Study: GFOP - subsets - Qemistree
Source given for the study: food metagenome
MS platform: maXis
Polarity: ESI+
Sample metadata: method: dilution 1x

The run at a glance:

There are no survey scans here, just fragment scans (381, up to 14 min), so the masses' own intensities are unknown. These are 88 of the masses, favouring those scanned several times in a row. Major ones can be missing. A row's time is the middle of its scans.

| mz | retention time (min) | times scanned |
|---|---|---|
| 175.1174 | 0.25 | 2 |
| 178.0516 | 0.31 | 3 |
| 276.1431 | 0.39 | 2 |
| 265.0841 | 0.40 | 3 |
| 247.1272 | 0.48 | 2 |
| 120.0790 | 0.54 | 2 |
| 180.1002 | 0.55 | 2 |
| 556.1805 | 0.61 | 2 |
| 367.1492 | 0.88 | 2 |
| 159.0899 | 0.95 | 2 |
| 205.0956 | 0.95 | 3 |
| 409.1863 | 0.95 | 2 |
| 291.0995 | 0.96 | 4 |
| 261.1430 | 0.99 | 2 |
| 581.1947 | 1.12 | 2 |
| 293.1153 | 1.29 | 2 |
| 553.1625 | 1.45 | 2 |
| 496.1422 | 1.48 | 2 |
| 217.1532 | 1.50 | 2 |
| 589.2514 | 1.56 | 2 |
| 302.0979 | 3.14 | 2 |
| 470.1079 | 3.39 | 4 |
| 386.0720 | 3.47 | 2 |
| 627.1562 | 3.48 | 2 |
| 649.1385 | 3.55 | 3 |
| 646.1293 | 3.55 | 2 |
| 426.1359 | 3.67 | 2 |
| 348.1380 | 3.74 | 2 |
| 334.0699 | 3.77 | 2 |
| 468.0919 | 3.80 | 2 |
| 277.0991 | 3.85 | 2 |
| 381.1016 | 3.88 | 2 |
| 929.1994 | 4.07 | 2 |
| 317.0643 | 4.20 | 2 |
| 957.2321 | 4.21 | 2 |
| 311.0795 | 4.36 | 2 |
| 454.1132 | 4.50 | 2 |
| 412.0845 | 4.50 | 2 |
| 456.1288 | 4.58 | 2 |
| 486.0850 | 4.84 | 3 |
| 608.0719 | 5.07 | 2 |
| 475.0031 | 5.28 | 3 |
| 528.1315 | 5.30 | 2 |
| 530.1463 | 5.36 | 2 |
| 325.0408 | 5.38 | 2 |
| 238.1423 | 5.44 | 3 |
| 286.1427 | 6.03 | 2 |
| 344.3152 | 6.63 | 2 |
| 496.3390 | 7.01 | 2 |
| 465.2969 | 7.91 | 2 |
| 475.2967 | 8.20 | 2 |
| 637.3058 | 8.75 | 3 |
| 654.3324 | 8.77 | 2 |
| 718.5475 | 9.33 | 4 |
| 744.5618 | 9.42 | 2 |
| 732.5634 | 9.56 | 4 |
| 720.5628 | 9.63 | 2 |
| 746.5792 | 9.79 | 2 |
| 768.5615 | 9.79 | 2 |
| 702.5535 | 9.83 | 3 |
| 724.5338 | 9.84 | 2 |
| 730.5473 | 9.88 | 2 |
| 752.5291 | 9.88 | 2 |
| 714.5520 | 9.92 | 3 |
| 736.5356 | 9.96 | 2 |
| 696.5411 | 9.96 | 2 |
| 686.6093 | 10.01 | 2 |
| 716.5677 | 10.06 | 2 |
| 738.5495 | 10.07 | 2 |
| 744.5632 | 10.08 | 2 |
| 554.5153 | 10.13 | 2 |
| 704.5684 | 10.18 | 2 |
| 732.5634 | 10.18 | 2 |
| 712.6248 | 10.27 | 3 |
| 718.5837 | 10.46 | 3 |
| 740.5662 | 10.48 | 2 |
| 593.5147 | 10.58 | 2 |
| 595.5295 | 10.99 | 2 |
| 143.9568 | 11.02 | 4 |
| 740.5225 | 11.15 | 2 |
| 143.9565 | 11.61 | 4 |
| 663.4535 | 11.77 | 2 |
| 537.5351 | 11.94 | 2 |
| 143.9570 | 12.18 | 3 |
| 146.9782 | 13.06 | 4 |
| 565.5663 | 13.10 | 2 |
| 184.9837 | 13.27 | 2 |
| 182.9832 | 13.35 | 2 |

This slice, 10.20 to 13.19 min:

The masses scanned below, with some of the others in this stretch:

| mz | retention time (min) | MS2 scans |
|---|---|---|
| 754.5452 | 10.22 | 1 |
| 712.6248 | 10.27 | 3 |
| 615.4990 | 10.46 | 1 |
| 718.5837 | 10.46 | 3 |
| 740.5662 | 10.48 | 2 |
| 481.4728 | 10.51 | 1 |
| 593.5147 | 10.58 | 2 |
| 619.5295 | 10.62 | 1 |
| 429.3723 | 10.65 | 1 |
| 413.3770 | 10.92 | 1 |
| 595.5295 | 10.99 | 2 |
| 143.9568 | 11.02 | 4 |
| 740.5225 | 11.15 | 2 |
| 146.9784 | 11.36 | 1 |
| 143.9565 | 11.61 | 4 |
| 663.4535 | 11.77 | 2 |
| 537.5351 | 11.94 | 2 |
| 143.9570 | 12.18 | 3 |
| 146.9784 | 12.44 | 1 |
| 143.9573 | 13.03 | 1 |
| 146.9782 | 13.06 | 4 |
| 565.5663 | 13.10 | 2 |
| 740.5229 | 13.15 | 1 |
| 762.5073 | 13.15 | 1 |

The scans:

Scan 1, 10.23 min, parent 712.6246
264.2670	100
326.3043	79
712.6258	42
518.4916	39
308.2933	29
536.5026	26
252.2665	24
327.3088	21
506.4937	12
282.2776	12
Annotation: Tentative formulas, best first: C46H82NO4+, score 0.29. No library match.

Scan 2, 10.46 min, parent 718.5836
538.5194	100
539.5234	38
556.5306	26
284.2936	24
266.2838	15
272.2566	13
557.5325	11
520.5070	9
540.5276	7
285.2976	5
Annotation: Losses from the precursor: C6H10O5 to 556.5306, C6H12O6 to 538.5194. Likely the lipid HexCer 34:0;O3 (C40H79NO9, [M+H]+). Confidence 0.79.

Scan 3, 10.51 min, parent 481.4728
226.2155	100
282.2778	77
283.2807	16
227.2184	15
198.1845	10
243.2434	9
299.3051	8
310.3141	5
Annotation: C30H61N2O2+; most likely C30H60N2O2 as [M+H]+. No structure assigned. Confidence 0.97.
Possible structures for C30H60N2O2 [M+H]+ (probability): 0.18 CCCCCCCCCCCCCCCC(=O)NCCNC(=O)CCCCCCCCCCC (in silico); 0.82 something else

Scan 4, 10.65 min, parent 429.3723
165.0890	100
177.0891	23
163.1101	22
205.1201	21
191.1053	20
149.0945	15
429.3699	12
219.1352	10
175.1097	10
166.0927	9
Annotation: Ion formula C29H49O2+; adduct and structure open. Confidence 0.98. Likely class: Prenol lipids.
Possible structures for C29H48O2 [M+H]+ (probability): 0.26 Cc1c(C)c2c(c(C)c1O)CCC(C)(C=CCC(C)CCCC(C)CCCC(C)C)O2; 0.74 something else

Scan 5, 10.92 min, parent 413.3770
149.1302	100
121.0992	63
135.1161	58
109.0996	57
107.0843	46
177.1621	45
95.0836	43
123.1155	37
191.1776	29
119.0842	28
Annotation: C29H49O+; most likely C29H48O as [M+H]+. No structure assigned. Confidence 0.82.

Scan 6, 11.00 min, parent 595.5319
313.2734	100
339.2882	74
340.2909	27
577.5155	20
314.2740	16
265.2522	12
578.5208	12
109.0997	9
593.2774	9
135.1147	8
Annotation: Tentative composition C37H71O5+.

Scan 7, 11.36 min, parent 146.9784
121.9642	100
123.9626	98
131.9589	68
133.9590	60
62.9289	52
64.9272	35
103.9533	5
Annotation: Reads as inorganic or metal-containing ion. Confidence 0.80.

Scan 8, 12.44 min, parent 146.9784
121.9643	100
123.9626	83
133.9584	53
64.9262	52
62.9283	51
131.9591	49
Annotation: Reads as inorganic or metal-containing ion. Confidence 0.80.

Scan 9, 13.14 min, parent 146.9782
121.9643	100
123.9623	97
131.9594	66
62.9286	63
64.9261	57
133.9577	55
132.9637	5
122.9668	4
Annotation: Reads as inorganic or metal-containing ion. Confidence 0.80.

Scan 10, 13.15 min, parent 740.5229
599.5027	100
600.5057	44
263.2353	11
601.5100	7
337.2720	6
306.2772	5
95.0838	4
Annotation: Lipid: PE 36:4 (C41H74NO8P, [M+H]+). Only the total of carbons and double bonds is known.

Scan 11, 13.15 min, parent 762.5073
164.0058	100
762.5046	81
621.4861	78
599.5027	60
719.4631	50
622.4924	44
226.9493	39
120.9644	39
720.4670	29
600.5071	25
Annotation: Elutes with scan 10, and the two masses fit one molecule, C41H74NO8P, as [M+H]+ there and [M+Na]+ here. The ion is then C41H74NNaO8P+.

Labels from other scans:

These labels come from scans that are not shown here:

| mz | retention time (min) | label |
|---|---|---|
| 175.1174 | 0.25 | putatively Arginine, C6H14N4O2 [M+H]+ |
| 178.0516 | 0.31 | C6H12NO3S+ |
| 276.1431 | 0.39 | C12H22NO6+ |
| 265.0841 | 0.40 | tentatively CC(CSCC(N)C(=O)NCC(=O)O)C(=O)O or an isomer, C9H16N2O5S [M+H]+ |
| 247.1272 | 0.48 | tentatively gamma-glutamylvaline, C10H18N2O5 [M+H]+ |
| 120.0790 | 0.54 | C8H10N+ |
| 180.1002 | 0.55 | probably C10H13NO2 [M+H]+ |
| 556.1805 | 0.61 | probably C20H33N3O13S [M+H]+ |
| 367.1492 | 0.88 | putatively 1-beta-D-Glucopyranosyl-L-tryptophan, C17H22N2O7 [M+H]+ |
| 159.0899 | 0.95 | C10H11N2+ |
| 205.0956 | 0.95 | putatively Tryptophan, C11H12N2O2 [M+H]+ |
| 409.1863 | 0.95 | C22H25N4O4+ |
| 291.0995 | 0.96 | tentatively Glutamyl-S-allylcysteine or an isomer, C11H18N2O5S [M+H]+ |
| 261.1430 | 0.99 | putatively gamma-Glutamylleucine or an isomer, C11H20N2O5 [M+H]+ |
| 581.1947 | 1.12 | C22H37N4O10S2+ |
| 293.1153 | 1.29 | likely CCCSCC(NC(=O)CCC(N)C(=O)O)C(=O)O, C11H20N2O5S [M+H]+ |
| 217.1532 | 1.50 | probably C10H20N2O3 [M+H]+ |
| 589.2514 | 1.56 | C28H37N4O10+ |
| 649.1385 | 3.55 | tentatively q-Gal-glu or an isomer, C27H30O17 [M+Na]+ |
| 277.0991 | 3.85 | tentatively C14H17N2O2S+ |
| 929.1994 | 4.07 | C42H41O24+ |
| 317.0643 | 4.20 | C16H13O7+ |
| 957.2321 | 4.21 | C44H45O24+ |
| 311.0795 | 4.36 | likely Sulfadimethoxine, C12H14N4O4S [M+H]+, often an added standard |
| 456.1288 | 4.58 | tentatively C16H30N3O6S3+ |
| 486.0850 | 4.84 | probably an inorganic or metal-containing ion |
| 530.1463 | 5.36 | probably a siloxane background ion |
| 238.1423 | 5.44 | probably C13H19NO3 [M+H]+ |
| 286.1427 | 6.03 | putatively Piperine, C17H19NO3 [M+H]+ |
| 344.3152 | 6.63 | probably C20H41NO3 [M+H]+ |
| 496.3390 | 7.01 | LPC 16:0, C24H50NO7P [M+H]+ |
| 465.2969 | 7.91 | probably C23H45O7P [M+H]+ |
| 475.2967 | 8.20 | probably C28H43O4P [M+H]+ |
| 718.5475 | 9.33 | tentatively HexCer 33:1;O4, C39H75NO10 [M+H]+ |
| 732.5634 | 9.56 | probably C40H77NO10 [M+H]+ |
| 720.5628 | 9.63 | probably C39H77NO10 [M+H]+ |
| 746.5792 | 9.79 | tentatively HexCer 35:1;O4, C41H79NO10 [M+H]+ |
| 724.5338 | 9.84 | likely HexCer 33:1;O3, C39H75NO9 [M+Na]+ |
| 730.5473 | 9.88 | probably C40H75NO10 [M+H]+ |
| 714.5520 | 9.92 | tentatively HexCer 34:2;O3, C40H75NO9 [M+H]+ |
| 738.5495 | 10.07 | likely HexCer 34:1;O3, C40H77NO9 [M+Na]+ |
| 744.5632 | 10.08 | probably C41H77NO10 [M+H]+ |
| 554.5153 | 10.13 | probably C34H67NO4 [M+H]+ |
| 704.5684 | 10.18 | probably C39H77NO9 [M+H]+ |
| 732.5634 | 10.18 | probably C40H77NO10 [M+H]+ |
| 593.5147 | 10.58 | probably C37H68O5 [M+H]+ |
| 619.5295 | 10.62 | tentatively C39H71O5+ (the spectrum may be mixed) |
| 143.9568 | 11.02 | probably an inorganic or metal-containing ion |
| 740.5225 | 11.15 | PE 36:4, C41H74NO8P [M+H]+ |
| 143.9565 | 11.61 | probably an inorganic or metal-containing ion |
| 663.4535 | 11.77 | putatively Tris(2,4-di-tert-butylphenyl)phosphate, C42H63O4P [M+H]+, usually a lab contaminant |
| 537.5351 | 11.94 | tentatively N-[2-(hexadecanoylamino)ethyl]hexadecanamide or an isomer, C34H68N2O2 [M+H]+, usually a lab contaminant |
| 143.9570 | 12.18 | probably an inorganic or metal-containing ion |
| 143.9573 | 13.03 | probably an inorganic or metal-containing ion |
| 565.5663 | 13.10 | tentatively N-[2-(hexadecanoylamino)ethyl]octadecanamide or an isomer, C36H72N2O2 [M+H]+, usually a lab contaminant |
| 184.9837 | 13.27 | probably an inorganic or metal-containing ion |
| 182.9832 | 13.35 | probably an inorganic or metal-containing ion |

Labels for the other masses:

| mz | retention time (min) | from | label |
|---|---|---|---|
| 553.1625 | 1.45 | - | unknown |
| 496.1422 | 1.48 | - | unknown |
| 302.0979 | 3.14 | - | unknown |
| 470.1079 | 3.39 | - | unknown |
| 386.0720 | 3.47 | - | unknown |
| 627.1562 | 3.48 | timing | probably [M+H]+ of the molecule that gives 649.1385 (tentatively q-Gal-glu or an isomer) |
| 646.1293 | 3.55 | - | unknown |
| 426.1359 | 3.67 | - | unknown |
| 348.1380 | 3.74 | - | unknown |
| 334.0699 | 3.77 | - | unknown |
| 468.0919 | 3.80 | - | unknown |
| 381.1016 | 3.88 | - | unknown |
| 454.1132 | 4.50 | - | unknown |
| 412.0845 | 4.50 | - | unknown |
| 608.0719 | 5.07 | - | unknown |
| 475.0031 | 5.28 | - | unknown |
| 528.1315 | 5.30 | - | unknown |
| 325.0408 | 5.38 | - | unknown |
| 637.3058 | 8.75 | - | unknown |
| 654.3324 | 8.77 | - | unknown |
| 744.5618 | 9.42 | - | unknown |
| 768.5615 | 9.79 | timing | probably [M+Na]+ of the molecule that gives 746.5792 (tentatively HexCer 35:1;O4) |
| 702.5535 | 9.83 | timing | probably [M+H]+ of the molecule that gives 724.5338 (likely HexCer 33:1;O3) |
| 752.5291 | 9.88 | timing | probably [M+Na]+ of the molecule that gives 730.5473 (C40H75NO10) |
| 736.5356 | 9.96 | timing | probably [M+Na]+ of the molecule that gives 714.5520 (tentatively HexCer 34:2;O3) |
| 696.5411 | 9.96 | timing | probably [M+H-H2O]+ of the molecule that gives 714.5520 (tentatively HexCer 34:2;O3) |
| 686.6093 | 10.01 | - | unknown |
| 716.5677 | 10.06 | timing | probably [M+H]+ of the molecule that gives 738.5495 (likely HexCer 34:1;O3) |
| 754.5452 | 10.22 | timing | probably [M+Na]+ of the molecule that gives 732.5634 (C40H77NO10) |
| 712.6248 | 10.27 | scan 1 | unknown |
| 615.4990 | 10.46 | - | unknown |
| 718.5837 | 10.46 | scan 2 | likely HexCer 34:0;O3, C40H79NO9 [M+H]+ |
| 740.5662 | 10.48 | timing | probably [M+Na]+ of the molecule that gives 718.5837 (likely HexCer 34:0;O3) |
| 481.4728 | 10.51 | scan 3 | probably C30H60N2O2 [M+H]+ |
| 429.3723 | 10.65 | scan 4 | C29H49O2+ |
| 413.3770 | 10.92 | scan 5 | probably C29H48O [M+H]+ |
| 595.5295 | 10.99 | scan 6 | tentatively C37H71O5+ |
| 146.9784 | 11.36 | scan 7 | probably an inorganic or metal-containing ion |
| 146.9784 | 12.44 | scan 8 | probably an inorganic or metal-containing ion |
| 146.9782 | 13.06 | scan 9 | probably an inorganic or metal-containing ion |
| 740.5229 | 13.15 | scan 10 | PE 36:4, C41H74NO8P [M+H]+ |
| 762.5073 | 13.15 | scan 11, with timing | probably [M+Na]+ of the molecule that gives 740.5229 (PE 36:4) |

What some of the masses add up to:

- At 3.55 min, 2 masses probably come from one molecule, tentatively q-Gal-glu or an isomer (C27H30O17): 649.1385 [M+Na]+ and 627.1562 [M+H]+.
- At 9.79 min, 2 masses probably come from one molecule, tentatively HexCer 35:1;O4 (C41H79NO10): 746.5792 [M+H]+ and 768.5615 [M+Na]+.
- At 9.84 min, 2 masses probably come from one molecule, likely HexCer 33:1;O3 (C39H75NO9): 724.5338 [M+Na]+ and 702.5535 [M+H]+.
- At 9.88 min, 2 masses probably come from one molecule, C40H75NO10: 730.5473 [M+H]+ and 752.5291 [M+Na]+.
- At 9.92 min, 3 masses probably come from one molecule, tentatively HexCer 34:2;O3 (C40H75NO9): 714.5520 [M+H]+, 736.5356 [M+Na]+ and 696.5411 [M+H-H2O]+.
- At 10.07 min, 2 masses probably come from one molecule, likely HexCer 34:1;O3 (C40H77NO9): 738.5495 [M+Na]+ and 716.5677 [M+H]+.
- At 10.18 min, 2 masses probably come from one molecule, C40H77NO10: 732.5634 [M+H]+ and 754.5452 [M+Na]+.
- At 10.46 min, 2 masses probably come from one molecule, likely HexCer 34:0;O3 (C40H79NO9): 718.5837 [M+H]+ and 740.5662 [M+Na]+.
- At 13.15 min, 2 masses probably come from one molecule, PE 36:4 (C41H74NO8P): 740.5229 [M+H]+ and 762.5073 [M+Na]+.